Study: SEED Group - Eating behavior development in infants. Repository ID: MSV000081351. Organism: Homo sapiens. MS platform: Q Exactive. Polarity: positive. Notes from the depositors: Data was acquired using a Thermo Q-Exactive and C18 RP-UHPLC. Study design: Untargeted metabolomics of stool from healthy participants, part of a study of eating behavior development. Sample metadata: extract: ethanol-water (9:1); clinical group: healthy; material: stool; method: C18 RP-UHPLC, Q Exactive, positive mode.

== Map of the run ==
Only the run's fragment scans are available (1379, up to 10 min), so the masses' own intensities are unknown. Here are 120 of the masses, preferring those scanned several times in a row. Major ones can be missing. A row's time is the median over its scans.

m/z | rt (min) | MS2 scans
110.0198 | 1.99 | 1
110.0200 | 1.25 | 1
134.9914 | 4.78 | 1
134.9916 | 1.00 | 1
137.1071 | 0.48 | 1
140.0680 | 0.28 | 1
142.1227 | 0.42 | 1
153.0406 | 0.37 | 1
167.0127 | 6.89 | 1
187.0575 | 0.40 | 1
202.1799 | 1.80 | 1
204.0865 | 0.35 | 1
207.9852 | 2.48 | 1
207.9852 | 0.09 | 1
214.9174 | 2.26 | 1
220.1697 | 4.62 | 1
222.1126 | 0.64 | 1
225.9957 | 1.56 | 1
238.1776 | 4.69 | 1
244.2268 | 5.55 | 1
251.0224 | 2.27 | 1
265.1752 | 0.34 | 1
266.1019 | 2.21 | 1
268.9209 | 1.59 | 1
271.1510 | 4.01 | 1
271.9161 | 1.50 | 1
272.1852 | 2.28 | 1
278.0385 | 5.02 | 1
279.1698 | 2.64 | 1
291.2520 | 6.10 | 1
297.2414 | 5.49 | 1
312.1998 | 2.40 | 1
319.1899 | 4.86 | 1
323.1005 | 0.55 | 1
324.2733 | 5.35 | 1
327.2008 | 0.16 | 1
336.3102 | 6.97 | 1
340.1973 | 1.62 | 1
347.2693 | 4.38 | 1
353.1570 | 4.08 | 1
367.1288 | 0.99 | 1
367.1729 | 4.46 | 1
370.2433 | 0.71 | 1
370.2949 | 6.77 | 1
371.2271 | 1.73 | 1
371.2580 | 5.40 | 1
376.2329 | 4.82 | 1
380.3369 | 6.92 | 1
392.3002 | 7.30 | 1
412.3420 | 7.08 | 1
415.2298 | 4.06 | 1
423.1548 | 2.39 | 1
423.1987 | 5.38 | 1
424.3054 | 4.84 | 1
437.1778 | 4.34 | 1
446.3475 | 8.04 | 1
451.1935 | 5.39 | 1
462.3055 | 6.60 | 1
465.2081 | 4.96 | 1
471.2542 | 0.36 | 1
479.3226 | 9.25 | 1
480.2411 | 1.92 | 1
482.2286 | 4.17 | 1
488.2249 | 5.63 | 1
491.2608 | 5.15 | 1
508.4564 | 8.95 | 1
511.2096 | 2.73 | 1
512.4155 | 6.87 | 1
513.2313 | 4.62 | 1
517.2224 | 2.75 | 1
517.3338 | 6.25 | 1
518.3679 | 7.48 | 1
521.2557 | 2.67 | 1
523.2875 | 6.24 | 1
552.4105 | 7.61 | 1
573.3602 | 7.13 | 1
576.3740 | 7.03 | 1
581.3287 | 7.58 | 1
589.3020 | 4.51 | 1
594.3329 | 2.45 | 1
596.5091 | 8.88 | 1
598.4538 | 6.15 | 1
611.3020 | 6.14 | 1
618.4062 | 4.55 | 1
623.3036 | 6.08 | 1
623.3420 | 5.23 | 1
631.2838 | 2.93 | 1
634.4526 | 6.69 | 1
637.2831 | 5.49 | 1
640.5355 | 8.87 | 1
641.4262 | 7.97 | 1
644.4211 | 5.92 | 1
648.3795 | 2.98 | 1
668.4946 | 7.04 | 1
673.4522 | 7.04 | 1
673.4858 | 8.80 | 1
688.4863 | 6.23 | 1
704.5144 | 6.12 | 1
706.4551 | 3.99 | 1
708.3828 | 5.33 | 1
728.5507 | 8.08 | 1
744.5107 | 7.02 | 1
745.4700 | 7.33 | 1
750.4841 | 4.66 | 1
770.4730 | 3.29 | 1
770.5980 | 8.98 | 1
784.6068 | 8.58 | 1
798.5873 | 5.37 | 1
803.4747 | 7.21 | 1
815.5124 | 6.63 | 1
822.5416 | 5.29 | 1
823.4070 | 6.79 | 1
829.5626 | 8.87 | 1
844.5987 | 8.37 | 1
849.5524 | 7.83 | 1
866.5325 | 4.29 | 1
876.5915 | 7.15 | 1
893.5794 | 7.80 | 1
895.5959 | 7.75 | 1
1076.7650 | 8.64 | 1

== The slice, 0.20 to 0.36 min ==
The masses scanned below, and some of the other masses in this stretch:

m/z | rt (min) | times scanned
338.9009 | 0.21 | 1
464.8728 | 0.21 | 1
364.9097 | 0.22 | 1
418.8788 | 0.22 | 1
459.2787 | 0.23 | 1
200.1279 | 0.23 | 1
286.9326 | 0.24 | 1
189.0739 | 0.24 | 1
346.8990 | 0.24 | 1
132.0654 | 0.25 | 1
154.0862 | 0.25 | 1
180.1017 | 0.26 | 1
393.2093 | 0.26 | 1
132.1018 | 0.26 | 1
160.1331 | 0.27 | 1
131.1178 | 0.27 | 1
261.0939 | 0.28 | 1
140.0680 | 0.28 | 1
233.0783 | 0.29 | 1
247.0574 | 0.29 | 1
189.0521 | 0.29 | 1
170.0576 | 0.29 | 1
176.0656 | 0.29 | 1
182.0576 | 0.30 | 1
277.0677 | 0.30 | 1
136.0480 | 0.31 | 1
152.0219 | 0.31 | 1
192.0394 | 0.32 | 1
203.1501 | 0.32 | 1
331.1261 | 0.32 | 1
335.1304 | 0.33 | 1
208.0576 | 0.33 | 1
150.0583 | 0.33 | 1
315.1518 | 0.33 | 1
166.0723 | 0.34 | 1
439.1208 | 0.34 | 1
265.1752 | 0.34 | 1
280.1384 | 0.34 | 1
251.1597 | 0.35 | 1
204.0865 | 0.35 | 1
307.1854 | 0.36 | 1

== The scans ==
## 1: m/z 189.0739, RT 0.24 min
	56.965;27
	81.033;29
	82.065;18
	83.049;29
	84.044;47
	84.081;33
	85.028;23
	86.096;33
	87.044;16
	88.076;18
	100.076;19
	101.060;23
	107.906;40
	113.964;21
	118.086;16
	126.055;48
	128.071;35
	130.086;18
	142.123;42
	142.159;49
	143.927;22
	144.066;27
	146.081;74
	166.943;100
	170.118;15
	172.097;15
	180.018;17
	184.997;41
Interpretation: Low-mass fragments fit 144.066 C6H10NO3+, 101.060 C5H9O2+, 87.044 C4H7O2+, 85.028 C4H5O2+, 84.081 C5H10N+, 84.044 C4H6NO+, 83.049 C5H7O+, 82.065 C5H8N+, 81.033 C5H5O+.

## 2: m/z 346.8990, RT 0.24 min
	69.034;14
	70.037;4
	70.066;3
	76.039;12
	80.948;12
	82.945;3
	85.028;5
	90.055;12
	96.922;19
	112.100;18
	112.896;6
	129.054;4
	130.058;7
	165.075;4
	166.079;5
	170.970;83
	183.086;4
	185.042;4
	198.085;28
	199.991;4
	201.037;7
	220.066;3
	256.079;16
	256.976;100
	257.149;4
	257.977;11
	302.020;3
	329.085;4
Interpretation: Low-mass fragments fit 90.055 C3H8NO2+, 76.039 C2H6NO2+, 69.034 C4H5O+.

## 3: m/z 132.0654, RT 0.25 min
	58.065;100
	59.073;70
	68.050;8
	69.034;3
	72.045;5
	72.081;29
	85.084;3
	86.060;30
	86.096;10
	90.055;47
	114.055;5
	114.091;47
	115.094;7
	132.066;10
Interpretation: C5H10NO3+; most likely C5H9NO3 as [M+H]+. No structure assigned.
Annotated peaks: 132.066 = C5H10NO3+ precursor; 114.055 = C5H8NO2+; 90.055 = C3H8NO2+; 86.060 = C4H8NO+; 72.045 = C3H6NO+; 68.050 = C4H6N+; 58.065 = C3H8N+

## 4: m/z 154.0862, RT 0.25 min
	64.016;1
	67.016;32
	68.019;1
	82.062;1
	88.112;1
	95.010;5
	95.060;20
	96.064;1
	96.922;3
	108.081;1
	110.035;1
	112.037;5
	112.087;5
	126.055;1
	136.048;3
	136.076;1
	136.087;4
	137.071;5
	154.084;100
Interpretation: Low-mass fragments fit 112.087 C5H10N3+, 95.060 C5H7N2+.

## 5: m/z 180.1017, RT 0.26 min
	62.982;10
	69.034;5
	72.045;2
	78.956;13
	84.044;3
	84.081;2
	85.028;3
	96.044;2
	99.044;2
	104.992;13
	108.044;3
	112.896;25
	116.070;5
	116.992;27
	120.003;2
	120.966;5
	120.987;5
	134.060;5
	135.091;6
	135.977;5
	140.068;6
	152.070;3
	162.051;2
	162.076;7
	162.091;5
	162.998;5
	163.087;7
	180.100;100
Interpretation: Tentative composition C10H14NO2+.

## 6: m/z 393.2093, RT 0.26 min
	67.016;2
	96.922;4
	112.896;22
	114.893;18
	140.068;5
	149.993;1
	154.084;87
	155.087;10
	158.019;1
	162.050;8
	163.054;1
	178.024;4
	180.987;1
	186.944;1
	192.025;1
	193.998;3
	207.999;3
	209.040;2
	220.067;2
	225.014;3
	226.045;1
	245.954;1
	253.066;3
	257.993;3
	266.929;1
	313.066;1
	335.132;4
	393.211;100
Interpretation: Composition C16H34NaO9+; not identified further. This ion alone may not settle the call.

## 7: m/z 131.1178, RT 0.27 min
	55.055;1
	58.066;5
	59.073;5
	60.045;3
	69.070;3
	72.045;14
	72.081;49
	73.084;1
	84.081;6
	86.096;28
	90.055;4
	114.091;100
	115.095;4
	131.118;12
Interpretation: Putatively N-acetylputrescine (C6H14N2O, [M+H]+): CC(=O)NCCCCN.
Annotated peaks: 131.118 = C6H15N2O+ precursor; 114.091 = C6H12NO+; 86.096 = C5H12N+; 84.081 = C5H10N+; 72.081 = C4H10N+ (*CCCCN); 72.045 = C3H6NO+; 60.045 = C2H6NO+; 55.055 = C4H7+

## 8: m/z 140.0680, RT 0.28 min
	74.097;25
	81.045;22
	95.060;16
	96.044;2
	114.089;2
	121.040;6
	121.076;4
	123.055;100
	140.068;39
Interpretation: Low-mass fragments fit 95.060 C5H7N2+, 81.045 C4H5N2+.

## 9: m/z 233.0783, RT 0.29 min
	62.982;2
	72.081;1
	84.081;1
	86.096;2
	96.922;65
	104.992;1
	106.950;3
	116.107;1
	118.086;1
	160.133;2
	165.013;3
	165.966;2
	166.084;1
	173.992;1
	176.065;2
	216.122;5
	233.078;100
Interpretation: Tentative composition C11H14NaO4+. This ion alone may not settle the call.

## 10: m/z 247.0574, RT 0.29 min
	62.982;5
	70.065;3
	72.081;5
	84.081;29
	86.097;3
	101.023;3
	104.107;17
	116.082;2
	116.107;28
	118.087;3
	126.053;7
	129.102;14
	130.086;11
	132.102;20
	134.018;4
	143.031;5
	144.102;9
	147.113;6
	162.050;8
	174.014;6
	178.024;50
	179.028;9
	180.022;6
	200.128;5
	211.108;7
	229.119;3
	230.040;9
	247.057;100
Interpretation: Low-mass fragments fit 130.086 C6H12NO2+, 101.023 C4H5O3+, 86.097 C5H12N+, 84.081 C5H10N+, 72.081 C4H10N+, 70.065 C4H8N+.

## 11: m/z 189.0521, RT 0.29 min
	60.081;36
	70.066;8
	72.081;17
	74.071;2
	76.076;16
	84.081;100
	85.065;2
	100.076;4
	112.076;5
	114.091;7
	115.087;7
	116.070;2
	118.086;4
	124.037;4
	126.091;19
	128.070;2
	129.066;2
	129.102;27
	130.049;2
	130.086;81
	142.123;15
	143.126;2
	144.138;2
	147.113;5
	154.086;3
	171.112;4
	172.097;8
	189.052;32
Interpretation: Low-mass fragments fit 84.081 C5H10N+, 72.081 C4H10N+, 70.066 C4H8N+, 60.081 C3H10N+.

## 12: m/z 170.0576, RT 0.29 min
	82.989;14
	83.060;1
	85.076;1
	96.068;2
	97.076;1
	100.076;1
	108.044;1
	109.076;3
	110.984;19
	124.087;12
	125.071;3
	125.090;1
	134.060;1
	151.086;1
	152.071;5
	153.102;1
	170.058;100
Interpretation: C6H13KNO2+; most likely C6H13NO2 as [M+K]+. No structure assigned. This ion alone may not settle the call.
Annotated peaks: 170.058 = C6H13KNO2+ precursor; 110.984 = C3H4KO2+; 100.076 = C5H10NO+; 82.989 = C2H4KO+

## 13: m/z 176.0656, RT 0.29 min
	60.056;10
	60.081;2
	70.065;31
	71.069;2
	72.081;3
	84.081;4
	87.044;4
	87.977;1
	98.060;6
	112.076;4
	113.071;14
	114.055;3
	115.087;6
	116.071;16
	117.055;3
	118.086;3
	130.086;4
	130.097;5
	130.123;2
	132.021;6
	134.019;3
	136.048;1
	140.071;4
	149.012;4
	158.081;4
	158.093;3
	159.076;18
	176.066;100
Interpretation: Comes out with scan 12, and the two masses fit one molecule, C6H13NO2, as [M+K]+ there and [M+2Na-H]+ here. Without that clue: Precursor loses C3H6 to 134.019. Low-mass fragments fit 113.071 C5H9N2O+, 98.060 C5H8NO+.

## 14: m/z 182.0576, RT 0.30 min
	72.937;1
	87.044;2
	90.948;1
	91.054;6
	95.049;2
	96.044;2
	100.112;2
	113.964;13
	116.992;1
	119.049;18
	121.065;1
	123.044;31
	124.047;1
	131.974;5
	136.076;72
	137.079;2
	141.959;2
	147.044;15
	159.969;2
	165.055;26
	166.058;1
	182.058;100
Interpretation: Tentative composition C7H13KNO2+. This ion alone may not settle the call.

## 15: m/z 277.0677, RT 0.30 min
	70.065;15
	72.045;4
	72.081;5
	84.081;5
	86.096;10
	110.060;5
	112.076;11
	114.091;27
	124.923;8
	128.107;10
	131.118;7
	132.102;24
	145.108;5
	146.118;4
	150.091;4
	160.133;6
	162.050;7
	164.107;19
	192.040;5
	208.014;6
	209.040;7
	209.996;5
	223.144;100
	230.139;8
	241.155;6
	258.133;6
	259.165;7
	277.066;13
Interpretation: Low-mass fragments fit 145.108 C5H13N4O+, 132.102 C6H14NO2+, 128.107 C7H14NO+, 114.091 C6H12NO+, 112.076 C6H10NO+, 110.060 C6H8NO+, 72.081 C4H10N+, 70.065 C4H8N+.

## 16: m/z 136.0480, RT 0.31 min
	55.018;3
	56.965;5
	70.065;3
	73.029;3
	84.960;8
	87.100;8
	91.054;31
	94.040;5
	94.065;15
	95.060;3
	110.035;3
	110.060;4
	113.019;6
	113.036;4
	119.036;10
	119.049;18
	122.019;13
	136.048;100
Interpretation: Composition C4H7N3NaO+; not identified further. This ion alone may not settle the call.

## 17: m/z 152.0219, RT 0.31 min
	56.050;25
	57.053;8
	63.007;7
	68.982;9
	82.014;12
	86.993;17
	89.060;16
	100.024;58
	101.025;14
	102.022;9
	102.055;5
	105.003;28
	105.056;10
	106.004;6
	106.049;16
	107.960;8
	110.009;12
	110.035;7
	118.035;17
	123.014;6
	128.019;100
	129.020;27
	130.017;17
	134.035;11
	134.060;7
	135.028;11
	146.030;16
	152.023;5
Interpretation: Precursor loses H2S to 118.035. Low-mass fragments fit 89.060 C4H9O2+.

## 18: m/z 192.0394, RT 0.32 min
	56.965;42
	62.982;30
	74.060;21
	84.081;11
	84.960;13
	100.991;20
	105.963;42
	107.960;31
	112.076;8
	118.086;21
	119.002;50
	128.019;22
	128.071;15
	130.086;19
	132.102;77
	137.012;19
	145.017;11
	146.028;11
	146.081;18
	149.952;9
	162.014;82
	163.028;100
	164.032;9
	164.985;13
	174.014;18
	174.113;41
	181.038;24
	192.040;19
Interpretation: Unknown.

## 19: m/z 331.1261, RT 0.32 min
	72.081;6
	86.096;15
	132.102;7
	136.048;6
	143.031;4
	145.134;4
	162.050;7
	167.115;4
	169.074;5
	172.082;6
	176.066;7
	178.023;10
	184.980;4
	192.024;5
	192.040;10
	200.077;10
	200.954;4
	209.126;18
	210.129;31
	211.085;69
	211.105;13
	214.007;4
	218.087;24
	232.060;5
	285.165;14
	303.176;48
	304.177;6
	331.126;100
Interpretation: C15H20N2NaO5+; most likely C15H20N2O5 as [M+Na]+. No structure assigned. This scan alone may not settle the call.
Annotated peaks: 331.126 = C15H20N2NaO5+ precursor; 232.060 = C12H10NO4+; 211.105 = C8H16N2NaO3+; 211.085 = C11H12N2NaO+; 192.040 = C8H9NaO4+•; 178.023 = C7H7NaO4+•; 169.074 = C9H10N2Na+; 167.115 = C7H16N2NaO+; 145.134 = C7H17N2O+; 143.031 = C4H8NaO4+; 132.102 = C6H14NO2+; 86.096 = C5H12N+; 72.081 = C4H10N+

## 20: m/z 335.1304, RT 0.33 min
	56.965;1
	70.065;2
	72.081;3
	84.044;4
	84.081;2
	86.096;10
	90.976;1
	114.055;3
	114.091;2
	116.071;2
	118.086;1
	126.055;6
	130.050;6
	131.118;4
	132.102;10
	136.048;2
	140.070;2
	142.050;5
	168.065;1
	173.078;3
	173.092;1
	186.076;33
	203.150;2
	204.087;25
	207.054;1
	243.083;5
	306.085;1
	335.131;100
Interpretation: Low-mass fragments fit 142.050 C6H8NO3+, 132.102 C6H14NO2+, 131.118 C6H15N2O+, 130.050 C5H8NO3+, 126.055 C6H8NO2+, 116.071 C5H10NO2+, 114.055 C5H8NO2+, 86.096 C5H12N+, 84.081 C5H10N+, 84.044 C4H6NO+, 72.081 C4H10N+, 70.065 C4H8N+.

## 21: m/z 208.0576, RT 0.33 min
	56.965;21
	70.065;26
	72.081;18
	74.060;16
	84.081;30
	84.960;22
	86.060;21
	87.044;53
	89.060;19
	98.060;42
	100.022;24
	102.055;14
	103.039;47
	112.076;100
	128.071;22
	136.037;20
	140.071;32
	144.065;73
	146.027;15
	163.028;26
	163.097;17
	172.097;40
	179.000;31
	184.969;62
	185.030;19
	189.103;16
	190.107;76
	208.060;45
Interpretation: Tentative composition C8H11NNaO4+. This ion alone may not settle the call.
Annotated peaks: 208.060 = C8H11NNaO4+ precursor; 144.065 = C6H10NO3+; 140.071 = C7H10NO2+; 136.037 = C5H7NNaO2+; 128.071 = C6H10NO2+; 112.076 = C6H10NO+; 103.039 = C4H7O3+; 102.055 = C4H8NO2+; 98.060 = C5H8NO+; 89.060 = C4H9O2+; 87.044 = C4H7O2+; 86.060 = C4H8NO+; 84.081 = C5H10N+; 74.060 = C3H8NO+; 72.081 = C4H10N+; 70.065 = C4H8N+

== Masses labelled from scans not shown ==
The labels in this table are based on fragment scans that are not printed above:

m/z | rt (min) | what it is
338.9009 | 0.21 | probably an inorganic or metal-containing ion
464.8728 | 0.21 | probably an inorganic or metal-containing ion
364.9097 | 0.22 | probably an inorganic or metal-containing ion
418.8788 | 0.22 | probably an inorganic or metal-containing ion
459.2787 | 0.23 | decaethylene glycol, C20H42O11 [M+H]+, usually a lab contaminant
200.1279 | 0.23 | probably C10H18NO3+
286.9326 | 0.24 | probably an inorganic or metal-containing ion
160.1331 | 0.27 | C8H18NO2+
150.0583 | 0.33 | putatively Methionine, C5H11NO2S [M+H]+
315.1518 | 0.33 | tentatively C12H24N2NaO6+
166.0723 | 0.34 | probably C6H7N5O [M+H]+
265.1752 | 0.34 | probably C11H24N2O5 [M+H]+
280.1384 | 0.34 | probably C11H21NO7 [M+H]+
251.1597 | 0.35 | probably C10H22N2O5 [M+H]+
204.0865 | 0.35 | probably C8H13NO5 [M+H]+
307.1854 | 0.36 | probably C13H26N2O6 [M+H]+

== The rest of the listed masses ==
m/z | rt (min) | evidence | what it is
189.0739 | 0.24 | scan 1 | unknown
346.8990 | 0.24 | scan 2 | unknown
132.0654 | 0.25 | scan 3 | probably C5H9NO3 [M+H]+
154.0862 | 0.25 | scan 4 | unknown
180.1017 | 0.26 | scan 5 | tentatively C10H14NO2+
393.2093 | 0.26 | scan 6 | probably C16H34NaO9+
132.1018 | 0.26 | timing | probably [M+H]+ of the molecule that gives 170.0576 (C6H13NO2)
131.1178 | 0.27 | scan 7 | putatively N-acetylputrescine, C6H14N2O [M+H]+
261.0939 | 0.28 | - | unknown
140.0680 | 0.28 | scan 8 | unknown
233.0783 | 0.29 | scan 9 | tentatively C11H14NaO4+
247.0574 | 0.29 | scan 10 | unknown
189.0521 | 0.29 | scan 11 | unknown
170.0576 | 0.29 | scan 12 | probably C6H13NO2 [M+K]+
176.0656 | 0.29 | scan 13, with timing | probably [M+2Na-H]+ of the molecule that gives 170.0576 (C6H13NO2)
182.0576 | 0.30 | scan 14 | tentatively C7H13KNO2+
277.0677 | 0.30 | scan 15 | unknown
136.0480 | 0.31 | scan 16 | probably C4H7N3NaO+
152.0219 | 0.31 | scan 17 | unknown
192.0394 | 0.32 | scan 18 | unknown
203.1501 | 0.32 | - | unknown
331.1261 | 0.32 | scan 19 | probably C15H20N2O5 [M+Na]+
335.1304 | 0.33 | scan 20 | unknown
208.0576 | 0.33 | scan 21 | tentatively C8H11NNaO4+
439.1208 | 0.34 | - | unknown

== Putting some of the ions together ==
- At 0.29 min, 3 masses probably come from one molecule, C6H13NO2: 170.0576 [M+K]+, 132.1018 [M+H]+ and 176.0656 [M+2Na-H]+.